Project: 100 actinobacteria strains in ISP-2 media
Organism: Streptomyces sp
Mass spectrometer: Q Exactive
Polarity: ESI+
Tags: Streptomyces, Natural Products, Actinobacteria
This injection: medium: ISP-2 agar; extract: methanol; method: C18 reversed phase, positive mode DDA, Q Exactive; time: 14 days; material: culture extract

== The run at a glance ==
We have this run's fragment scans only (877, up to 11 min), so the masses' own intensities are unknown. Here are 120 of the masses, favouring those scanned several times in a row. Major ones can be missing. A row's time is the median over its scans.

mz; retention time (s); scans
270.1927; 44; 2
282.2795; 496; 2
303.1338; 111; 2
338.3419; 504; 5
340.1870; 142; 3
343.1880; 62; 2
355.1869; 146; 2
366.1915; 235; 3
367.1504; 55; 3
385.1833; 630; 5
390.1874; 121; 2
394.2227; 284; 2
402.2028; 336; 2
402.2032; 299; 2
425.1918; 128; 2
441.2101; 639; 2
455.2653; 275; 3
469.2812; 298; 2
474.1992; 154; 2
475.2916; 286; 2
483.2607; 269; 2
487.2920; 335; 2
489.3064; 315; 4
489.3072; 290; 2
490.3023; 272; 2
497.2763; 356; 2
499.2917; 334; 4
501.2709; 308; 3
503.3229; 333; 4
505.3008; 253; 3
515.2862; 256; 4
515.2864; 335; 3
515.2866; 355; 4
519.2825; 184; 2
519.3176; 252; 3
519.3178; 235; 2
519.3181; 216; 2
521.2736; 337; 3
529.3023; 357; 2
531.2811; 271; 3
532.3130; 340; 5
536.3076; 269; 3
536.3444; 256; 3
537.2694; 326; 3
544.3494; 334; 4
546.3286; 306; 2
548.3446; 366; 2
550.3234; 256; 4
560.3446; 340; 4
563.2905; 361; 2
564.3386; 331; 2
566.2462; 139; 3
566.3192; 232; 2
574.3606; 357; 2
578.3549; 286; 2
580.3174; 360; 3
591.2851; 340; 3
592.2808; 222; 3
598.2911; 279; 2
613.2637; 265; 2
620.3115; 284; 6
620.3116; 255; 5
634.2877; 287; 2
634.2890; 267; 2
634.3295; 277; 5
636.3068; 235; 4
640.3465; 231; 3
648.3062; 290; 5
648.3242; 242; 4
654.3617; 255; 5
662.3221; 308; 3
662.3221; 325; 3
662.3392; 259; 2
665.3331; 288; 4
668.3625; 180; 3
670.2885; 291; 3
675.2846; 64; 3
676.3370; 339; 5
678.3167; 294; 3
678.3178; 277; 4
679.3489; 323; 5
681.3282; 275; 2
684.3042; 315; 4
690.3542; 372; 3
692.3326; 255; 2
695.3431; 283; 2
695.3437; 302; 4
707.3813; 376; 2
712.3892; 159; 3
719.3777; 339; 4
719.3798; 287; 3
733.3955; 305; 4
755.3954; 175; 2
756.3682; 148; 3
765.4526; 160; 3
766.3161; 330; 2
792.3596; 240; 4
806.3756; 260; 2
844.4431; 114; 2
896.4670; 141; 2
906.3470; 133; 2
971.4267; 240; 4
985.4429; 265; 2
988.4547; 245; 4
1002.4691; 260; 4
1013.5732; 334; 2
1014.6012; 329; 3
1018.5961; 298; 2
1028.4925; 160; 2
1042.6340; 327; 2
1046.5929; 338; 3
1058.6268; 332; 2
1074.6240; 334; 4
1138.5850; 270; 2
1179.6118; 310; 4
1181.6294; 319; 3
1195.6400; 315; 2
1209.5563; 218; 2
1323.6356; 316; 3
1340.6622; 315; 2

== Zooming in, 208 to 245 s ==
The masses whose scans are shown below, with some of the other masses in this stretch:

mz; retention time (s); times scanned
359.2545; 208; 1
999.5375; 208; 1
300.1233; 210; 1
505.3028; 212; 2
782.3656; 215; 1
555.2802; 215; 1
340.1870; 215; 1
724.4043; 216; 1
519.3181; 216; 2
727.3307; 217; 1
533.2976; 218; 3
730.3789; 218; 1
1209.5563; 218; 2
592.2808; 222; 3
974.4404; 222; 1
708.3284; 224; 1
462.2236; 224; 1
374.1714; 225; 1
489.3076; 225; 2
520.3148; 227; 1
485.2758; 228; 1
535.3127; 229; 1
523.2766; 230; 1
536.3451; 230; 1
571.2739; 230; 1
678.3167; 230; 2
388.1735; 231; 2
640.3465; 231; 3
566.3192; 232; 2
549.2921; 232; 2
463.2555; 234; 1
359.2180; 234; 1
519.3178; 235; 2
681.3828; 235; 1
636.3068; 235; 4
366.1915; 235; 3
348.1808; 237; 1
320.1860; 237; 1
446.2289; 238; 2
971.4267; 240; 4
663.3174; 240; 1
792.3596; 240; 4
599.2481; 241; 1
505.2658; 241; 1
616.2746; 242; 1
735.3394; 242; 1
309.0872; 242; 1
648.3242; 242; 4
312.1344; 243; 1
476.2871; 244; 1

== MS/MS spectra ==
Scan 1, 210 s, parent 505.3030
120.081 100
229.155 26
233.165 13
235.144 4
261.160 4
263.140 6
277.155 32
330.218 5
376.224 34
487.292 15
Ion formula probably C26H41N4O6+.
Peak assignments:
  229.155: C11H21N2O3+
  233.165: C14H21N2O+
  235.144: C13H19N2O2+
  261.160: C15H21N2O2+
  263.140: C14H19N2O3+
  277.155: C15H21N2O3+
  330.218: C19H28N3O2+
  376.224: C20H30N3O4+
  487.292: C26H39N4O5+

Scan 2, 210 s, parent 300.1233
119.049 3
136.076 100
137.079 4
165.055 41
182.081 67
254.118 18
C17H18NO4+; most likely C17H17NO4 as [M+H]+. No structure assigned.
Peak assignments:
  136.076: C8H10NO+
  165.055: C9H9O3+
  182.081: C9H12NO3+
  254.118: C16H16NO2+

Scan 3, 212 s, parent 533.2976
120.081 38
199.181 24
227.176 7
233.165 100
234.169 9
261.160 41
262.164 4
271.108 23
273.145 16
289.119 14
Ion formula probably C27H41N4O7+.
Peak assignments:
  199.181: C11H23N2O+
  227.176: C12H23N2O2+
  233.165: C14H21N2O+
  261.160: C15H21N2O2+
  271.108: C15H15N2O3+
  273.145: C12H21N2O5+
  289.119: C15H17N2O4+

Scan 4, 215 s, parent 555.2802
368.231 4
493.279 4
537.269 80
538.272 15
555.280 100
Ion formula probably C27H40N4NaO7+. This ion alone may not settle the call.
Peak assignments:
  368.231: C20H31N3NaO2+
  493.279: C26H38N4NaO4+
  537.269: C27H38N4NaO6+
  555.280: C27H40N4NaO7+ precursor

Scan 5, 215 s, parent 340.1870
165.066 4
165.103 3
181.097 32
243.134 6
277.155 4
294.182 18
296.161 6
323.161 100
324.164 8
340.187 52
C16H26N3O5+; most likely C16H25N3O5 as [M+H]+. No structure assigned.
Peak assignments:
  181.097: C9H13N2O2+
  243.134: C11H19N2O4+
  294.182: C15H24N3O3+
  296.161: C14H22N3O4+
  323.161: C16H23N2O5+
  340.187: C16H26N3O5+ precursor

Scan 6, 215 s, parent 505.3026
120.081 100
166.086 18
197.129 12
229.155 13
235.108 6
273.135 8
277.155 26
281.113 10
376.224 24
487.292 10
Ion formula probably C26H41N4O6+.
Peak assignments:
  166.086: C9H12NO2+
  197.129: C10H17N2O2+
  229.155: C11H21N2O3+
  235.108: C12H15N2O3+
  273.135: C14H17N4O2+
  277.155: C15H21N2O3+
  281.113: C13H17N2O5+
  376.224: C20H30N3O4+
  487.292: C26H39N4O5+

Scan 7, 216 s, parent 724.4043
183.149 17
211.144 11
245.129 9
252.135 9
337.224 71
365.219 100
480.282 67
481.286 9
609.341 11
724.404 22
C37H54N7O8+; most likely C37H53N7O8 as [M+H]+. No structure assigned.
Ranked candidates for C37H53N7O8 [M+H]+:
  0.15 CCC(C)C(NC(=O)C1CCCN1C(=O)CNC(=O)C1CCCN1C(=O)C(Cc1ccccc1)NC(=O)C1CCCN1)C(=O)N1CCCC1C(=O)O (in silico)
  0.03 CC(C)CC(NC(=O)C1CCCN1C(=O)CNC(=O)C1CCCN1C(=O)C(Cc1ccccc1)NC(=O)C1CCCN1)C(=O)N1CCCC1C(=O)O (in silico)
  0.82 something else
Peak assignments:
  183.149: C10H19N2O+
  211.144: C11H19N2O2+
  245.129: C14H17N2O2+
  252.135: C12H18N3O3+
  480.282: C23H38N5O6+
  724.404: C37H54N7O8+ precursor

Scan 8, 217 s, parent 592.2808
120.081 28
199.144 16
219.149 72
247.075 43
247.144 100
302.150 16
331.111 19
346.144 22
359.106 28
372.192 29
C28H42N5O7S+; most likely C28H41N5O7S as [M+H]+. No structure assigned.
Peak assignments:
  199.144: C10H19N2O2+
  219.149: C13H19N2O+
  247.144: C14H19N2O2+
  331.111: C17H19N2O3S+
  346.144: C14H24N3O5S+
  359.106: C18H19N2O4S+

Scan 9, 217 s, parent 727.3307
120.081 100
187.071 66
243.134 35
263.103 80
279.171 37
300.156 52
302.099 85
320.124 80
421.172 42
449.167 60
C35H47N6O11+; most likely C35H46N6O11 as [M+H]+. No structure assigned.
Peak assignments:
  187.071: C7H11N2O4+
  279.171: C15H23N2O3+
  300.156: C13H22N3O5+
  302.099: C11H16N3O7+
  320.124: C15H18N3O5+
  449.167: C20H25N4O8+

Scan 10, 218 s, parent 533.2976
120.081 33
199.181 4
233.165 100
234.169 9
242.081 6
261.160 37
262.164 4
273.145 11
Ion formula probably C27H41N4O7+.
Peak assignments:
  233.165: C14H21N2O+
  242.081: C14H12NO3+
  261.160: C15H21N2O2+
  273.145: C12H21N2O5+

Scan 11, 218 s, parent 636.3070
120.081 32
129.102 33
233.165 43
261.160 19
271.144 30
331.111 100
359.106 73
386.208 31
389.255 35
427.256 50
Small ions: 129.102 C6H13N2O+.

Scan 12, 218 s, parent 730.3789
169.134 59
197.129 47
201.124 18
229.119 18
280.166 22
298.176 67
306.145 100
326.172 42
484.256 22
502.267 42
Small ions: 169.134 C9H17N2O+.

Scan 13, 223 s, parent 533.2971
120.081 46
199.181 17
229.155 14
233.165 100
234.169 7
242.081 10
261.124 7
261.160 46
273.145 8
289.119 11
C27H41N4O7+; most likely C27H40N4O7 as [M+H]+. No structure assigned.
Peak assignments:
  199.181: C11H23N2O+
  229.155: C11H21N2O3+
  233.165: C14H21N2O+
  242.081: C14H12NO3+
  261.124: C14H17N2O3+
  261.160: C15H21N2O2+
  273.145: C12H21N2O5+
  289.119: C15H17N2O4+

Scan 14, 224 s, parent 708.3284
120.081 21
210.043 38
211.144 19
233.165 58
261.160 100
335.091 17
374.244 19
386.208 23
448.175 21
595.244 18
No confident match or formula.

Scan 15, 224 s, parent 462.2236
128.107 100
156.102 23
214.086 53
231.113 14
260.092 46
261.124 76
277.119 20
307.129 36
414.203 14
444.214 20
C23H32N3O7+; most likely C23H31N3O7 as [M+H]+. No structure assigned.
Peak assignments:
  128.107: C7H14NO+
  156.102: C8H14NO2+
  214.086: C13H12NO2+
  231.113: C13H15N2O2+
  260.092: C14H14NO4+
  261.124: C14H17N2O3+
  277.119: C14H17N2O4+
  307.129: C15H19N2O5+
  414.203: C22H28N3O5+
  444.214: C23H30N3O6+

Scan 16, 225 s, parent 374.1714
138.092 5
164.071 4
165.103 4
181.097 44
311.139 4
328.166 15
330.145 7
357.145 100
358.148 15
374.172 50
Ion formula C19H24N3O5+; adduct and structure open.
Peak assignments:
  138.092: C8H12NO+
  164.071: C9H10NO2+
  165.103: C9H13N2O+
  181.097: C9H13N2O2+
  328.166: C18H22N3O3+
  330.145: C17H20N3O4+
  357.145: C19H21N2O5+
  374.172: C19H24N3O5+ precursor

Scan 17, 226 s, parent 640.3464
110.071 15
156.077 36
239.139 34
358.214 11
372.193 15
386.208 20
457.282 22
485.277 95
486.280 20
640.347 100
C32H46N7O7+; most likely C32H45N7O7 as [M+H]+. No structure assigned.
Peak assignments:
  110.071: C5H8N3+
  156.077: C6H10N3O2+
  239.139: C12H19N2O3+
  358.214: C20H28N3O3+
  457.282: C25H37N4O4+
  485.277: C26H37N4O5+
  640.347: C32H46N7O7+ precursor

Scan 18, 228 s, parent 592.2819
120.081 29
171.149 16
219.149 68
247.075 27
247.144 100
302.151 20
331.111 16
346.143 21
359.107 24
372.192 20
C28H42N5O7S+; most likely C28H41N5O7S as [M+H]+. No structure assigned.
Peak assignments:
  171.149: C9H19N2O+
  219.149: C13H19N2O+
  247.144: C14H19N2O2+
  331.111: C17H19N2O3S+
  346.143: C14H24N3O5S+
  359.107: C18H19N2O4S+

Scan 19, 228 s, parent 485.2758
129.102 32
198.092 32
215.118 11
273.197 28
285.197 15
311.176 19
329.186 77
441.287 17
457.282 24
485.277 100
C26H37N4O5+; most likely C26H36N4O5 as [M+H]+. No structure assigned.
Peak assignments:
  129.102: C6H13N2O+
  198.092: C13H12NO+
  215.118: C13H15N2O+
  273.197: C17H25N2O+
  285.197: C18H25N2O+
  311.176: C19H23N2O2+
  329.186: C19H25N2O3+
  441.287: C25H37N4O3+
  457.282: C25H37N4O4+
  485.277: C26H37N4O5+ precursor

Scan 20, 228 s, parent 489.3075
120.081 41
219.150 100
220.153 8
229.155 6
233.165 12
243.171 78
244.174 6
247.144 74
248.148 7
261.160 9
Ion formula probably C26H41N4O5+.
Peak assignments:
  219.150: C13H19N2O+
  229.155: C11H21N2O3+
  233.165: C14H21N2O+
  243.171: C12H23N2O3+
  247.144: C14H19N2O2+
  261.160: C15H21N2O2+

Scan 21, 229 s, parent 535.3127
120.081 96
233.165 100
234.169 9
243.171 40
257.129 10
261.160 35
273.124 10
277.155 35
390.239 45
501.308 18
C27H43N4O7+; most likely C27H42N4O7 as [M+H]+. No structure assigned.
Peak assignments:
  233.165: C14H21N2O+
  243.171: C12H23N2O3+
  257.129: C15H17N2O2+
  261.160: C15H21N2O2+
  273.124: C15H17N2O3+
  277.155: C15H21N2O3+
  390.239: C21H32N3O4+

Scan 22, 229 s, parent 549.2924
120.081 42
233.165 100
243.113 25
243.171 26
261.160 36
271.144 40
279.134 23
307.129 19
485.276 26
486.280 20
C27H41N4O8+; most likely C27H40N4O8 as [M+H]+. No structure assigned.
Peak assignments:
  233.165: C14H21N2O+
  243.113: C14H15N2O2+
  243.171: C12H23N2O3+
  261.160: C15H21N2O2+
  271.144: C16H19N2O2+
  279.134: C14H19N2O4+
  307.129: C15H19N2O5+
  485.276: C26H37N4O5+

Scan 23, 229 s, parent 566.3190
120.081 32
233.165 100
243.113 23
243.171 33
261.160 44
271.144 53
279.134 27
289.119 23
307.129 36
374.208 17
Comes out with scan 22, and together they fit one molecule, C27H40N4O8, as [M+H]+ there and [M+NH4]+ here. So this ion is probably C27H44N5O8+.
Peak assignments:
  233.165: C14H21N2O+
  243.113: C14H15N2O2+
  243.171: C12H23N2O3+
  261.160: C15H21N2O2+
  271.144: C16H19N2O2+
  279.134: C14H19N2O4+
  289.119: C15H17N2O4+
  307.129: C15H19N2O5+
  374.208: C20H28N3O4+

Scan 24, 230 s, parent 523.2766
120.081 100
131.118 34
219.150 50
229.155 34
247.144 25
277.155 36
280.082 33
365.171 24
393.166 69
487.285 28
C25H39N4O8+; most likely C25H38N4O8 as [M+H]+. No structure assigned.
Peak assignments:
  131.118: C6H15N2O+
  219.150: C13H19N2O+
  229.155: C11H21N2O3+
  247.144: C14H19N2O2+
  277.155: C15H21N2O3+
  280.082: C13H14NO6+
  365.171: C18H25N2O6+
  393.166: C19H25N2O7+

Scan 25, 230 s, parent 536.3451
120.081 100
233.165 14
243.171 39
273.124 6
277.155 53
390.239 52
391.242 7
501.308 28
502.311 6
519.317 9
C27H46N5O6+; most likely C27H42N4O6 as [M+NH4]+. No structure assigned.
Peak assignments:
  233.165: C14H21N2O+
  243.171: C12H23N2O3+
  273.124: C15H17N2O3+
  277.155: C15H21N2O3+
  390.239: C21H32N3O4+
  501.308: C27H41N4O5+
  519.317: C27H43N4O6+

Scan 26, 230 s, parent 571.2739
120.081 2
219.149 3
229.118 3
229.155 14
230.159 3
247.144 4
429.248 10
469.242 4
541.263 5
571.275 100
Appears at about the same time as scan 22, and together they fit one molecule, C27H40N4O8, as [M+H]+ there and [M+Na]+ here. That would make the ion C27H40N4NaO8+.
Peak assignments:
  219.149: C13H19N2O+
  229.118: C10H17N2O4+
  229.155: C11H21N2O3+
  541.263: C26H38N4NaO7+
  571.275: C27H40N4NaO8+ precursor

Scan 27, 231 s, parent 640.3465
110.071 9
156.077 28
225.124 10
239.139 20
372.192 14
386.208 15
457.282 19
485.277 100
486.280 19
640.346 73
C32H46N7O7+; most likely C32H45N7O7 as [M+H]+. No structure assigned.
Peak assignments:
  110.071: C5H8N3+
  156.077: C6H10N3O2+
  225.124: C11H17N2O3+
  239.139: C12H19N2O3+
  457.282: C25H37N4O4+
  485.277: C26H37N4O5+
  640.346: C32H46N7O7+ precursor

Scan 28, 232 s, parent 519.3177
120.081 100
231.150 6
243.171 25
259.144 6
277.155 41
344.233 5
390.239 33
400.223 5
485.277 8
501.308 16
Comes out with scan 25, and the two masses fit one molecule, C27H42N4O6, as [M+NH4]+ there and [M+H]+ here. So this ion is probably C27H43N4O6+.
Peak assignments:
  231.150: C14H19N2O+
  243.171: C12H23N2O3+
  259.144: C15H19N2O2+
  277.155: C15H21N2O3+
  344.233: C20H30N3O2+
  390.239: C21H32N3O4+
  400.223: C22H30N3O4+
  485.277: C26H37N4O5+
  501.308: C27H41N4O5+

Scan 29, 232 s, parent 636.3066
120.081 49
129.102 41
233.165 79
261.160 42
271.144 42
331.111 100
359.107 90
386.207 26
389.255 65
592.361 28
Small ions: 129.102 C6H13N2O+. Ranked ion formulas (unconfirmed): C38H42N3O6+ 0.15.

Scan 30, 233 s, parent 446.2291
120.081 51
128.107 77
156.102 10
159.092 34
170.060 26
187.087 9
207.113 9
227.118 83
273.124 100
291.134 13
Ion formula probably C23H32N3O6+.
Peak assignments:
  128.107: C7H14NO+
  156.102: C8H14NO2+
  159.092: C10H11N2+
  170.060: C11H8NO+
  187.087: C11H11N2O+
  207.113: C11H15N2O2+
  227.118: C14H15N2O+
  273.124: C15H17N2O3+
  291.134: C15H19N2O4+

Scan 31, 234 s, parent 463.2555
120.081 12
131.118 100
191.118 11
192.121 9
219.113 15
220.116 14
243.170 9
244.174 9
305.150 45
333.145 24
Small ions: 131.118 C6H15N2O+. Ranked ion formulas (unconfirmed): C23H35N4O6+ 0.14.

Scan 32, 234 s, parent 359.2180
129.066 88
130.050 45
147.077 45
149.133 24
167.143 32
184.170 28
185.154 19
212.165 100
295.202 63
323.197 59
C17H31N2O6+; most likely C17H30N2O6 as [M+H]+. No structure assigned. Class: Carboxylic acids and derivatives.
Peak assignments:
  129.066: C5H9N2O2+
  130.050: C5H8NO3+
  147.077: C5H11N2O3+
  149.133: C11H17+
  167.143: C11H19O+
  184.170: C11H22NO+
  185.154: C11H21O2+
  212.165: C12H22NO2+
  295.202: C16H27N2O3+
  323.197: C17H27N2O4+

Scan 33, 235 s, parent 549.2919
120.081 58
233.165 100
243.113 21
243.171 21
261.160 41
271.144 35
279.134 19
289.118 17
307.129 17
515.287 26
C27H41N4O8+; most likely C27H40N4O8 as [M+H]+. No structure assigned.
Peak assignments:
  233.165: C14H21N2O+
  243.113: C14H15N2O2+
  243.171: C12H23N2O3+
  261.160: C15H21N2O2+
  271.144: C16H19N2O2+
  279.134: C14H19N2O4+
  289.118: C15H17N2O4+
  307.129: C15H19N2O5+

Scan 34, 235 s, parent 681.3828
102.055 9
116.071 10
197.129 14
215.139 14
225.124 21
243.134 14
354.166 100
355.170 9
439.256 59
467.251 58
C32H53N6O10+; most likely C32H52N6O10 as [M+H]+. No structure assigned.
Peak assignments:
  102.055: C4H8NO2+
  116.071: C5H10NO2+
  197.129: C10H17N2O2+
  215.139: C10H19N2O3+
  225.124: C11H17N2O3+
  354.166: C16H24N3O6+
  467.251: C22H35N4O7+

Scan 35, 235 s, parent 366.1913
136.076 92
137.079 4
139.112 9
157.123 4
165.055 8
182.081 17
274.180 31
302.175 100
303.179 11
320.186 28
C19H28NO6+; most likely C19H27NO6 as [M+H]+. No structure assigned.
Peak assignments:
  136.076: C8H10NO+
  139.112: C9H15O+
  157.123: C9H17O2+
  165.055: C9H9O3+
  182.081: C9H12NO3+
  274.180: C17H24NO2+
  302.175: C18H24NO3+
  320.186: C18H26NO4+

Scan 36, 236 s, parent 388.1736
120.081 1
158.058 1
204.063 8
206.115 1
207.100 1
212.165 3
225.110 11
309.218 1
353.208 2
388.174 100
Appears at about the same time as scan 35, and together they fit one molecule, C19H27NO6, as [M+H]+ there and [M+Na]+ here. The ion is then C19H27NNaO6+.
Ranked candidates for C19H27NO6 [M+Na]+:
  0.10 O=C(O)CCCCCCCCC(=O)NC(Cc1ccc(O)cc1)C(=O)O (in silico)
  0.90 something else
Peak assignments:
  158.058: C8H9NNaO+
  204.063: C9H11NNaO3+
  206.115: C10H17NNaO2+
  207.100: C10H16NaO3+
  212.165: C12H22NO2+
  225.110: C10H18NaO4+
  388.174: C19H27NNaO6+ precursor

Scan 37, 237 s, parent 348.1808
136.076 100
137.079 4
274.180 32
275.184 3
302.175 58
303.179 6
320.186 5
Comes out with scan 35, and together they fit one molecule, C19H27NO6, as [M+H]+ there and [M+H-H2O]+ here. That would make the ion C19H26NO5+.
Ranked candidates for C19H25NO5 [M+H]+:
  0.20 O=C(O)CCCCCCCCC1=NC(Cc2ccc(O)cc2)C(=O)O1 (in silico)
  0.80 something else
Peak assignments:
  136.076: C8H10NO+
  274.180: C17H24NO2+
  302.175: C18H24NO3+
  320.186: C18H26NO4+

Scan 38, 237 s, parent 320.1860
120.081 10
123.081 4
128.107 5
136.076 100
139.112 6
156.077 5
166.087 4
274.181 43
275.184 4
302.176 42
Ion formula C18H26NO4+; adduct and structure open.
Peak assignments:
  128.107: C7H14NO+
  136.076: C8H10NO+
  139.112: C9H15O+
  166.087: C9H12NO2+
  274.181: C17H24NO2+
  302.176: C18H24NO3+

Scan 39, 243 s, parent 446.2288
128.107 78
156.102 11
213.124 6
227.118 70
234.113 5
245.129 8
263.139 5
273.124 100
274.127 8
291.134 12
Ion formula probably C23H32N3O6+.
Peak assignments:
  128.107: C7H14NO+
  156.102: C8H14NO2+
  213.124: C10H17N2O3+
  227.118: C14H15N2O+
  234.113: C13H16NO3+
  245.129: C14H17N2O2+
  263.139: C14H19N2O3+
  273.124: C15H17N2O3+
  291.134: C15H19N2O4+

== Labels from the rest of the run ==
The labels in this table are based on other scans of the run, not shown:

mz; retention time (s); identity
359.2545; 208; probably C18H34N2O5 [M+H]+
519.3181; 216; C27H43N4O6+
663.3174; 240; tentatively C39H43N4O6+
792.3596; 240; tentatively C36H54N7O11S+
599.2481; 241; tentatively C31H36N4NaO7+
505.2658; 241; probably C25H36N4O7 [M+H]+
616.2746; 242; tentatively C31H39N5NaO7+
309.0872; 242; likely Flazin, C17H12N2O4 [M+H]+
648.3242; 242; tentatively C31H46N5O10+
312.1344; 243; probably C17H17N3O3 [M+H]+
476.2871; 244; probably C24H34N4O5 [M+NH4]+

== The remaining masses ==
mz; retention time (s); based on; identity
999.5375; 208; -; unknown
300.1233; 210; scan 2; probably C17H17NO4 [M+H]+
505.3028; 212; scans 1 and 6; tentatively C26H41N4O6+
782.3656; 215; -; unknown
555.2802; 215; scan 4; tentatively C27H40N4NaO7+
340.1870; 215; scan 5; probably C16H25N3O5 [M+H]+
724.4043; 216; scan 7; probably C37H53N7O8 [M+H]+
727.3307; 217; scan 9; probably C35H46N6O11 [M+H]+
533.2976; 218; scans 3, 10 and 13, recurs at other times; probably C27H40N4O7 [M+H]+ (perhaps background, or a peak's tail)
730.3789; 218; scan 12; unknown
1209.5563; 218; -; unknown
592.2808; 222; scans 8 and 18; probably C28H41N5O7S [M+H]+
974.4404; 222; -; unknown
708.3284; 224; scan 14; unknown
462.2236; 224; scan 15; probably C23H31N3O7 [M+H]+
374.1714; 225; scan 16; C19H24N3O5+
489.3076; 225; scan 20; tentatively C26H41N4O5+
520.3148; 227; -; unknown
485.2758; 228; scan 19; probably C26H36N4O5 [M+H]+
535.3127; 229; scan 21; probably C27H42N4O7 [M+H]+
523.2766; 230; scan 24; probably C25H38N4O8 [M+H]+
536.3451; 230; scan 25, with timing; probably [M+NH4]+ of the molecule that gives 519.3178 (C27H42N4O6)
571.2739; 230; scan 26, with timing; probably [M+Na]+ of the molecule that gives 549.2921 (C27H40N4O8)
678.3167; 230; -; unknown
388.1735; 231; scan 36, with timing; probably [M+Na]+ of the molecule that gives 366.1915 (C19H27NO6)
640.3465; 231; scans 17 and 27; probably C32H45N7O7 [M+H]+
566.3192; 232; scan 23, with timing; probably [M+NH4]+ of the molecule that gives 549.2921 (C27H40N4O8)
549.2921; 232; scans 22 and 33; probably C27H40N4O8 [M+H]+
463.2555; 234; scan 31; unknown
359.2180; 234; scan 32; probably C17H30N2O6 [M+H]+
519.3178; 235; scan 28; probably C27H42N4O6 [M+H]+
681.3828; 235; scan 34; probably C32H52N6O10 [M+H]+
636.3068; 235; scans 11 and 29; unknown
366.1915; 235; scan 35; probably C19H27NO6 [M+H]+
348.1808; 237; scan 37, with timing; probably [M+H-H2O]+ of the molecule that gives 366.1915 (C19H27NO6)
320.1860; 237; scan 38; C18H26NO4+
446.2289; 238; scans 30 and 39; tentatively C23H32N3O6+
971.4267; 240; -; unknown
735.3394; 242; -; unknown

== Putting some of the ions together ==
- At 232 s, 3 masses probably come from one molecule, C27H40N4O8: 549.2921 [M+H]+, 571.2739 [M+Na]+ and 566.3192 [M+NH4]+.
- At 235 s, 2 masses probably come from one molecule, C27H42N4O6: 519.3178 [M+H]+ and 536.3451 [M+NH4]+.
- At 235 s, 3 masses probably come from one molecule, C19H27NO6: 366.1915 [M+H]+, 388.1735 [M+Na]+ and 348.1808 [M+H-H2O]+.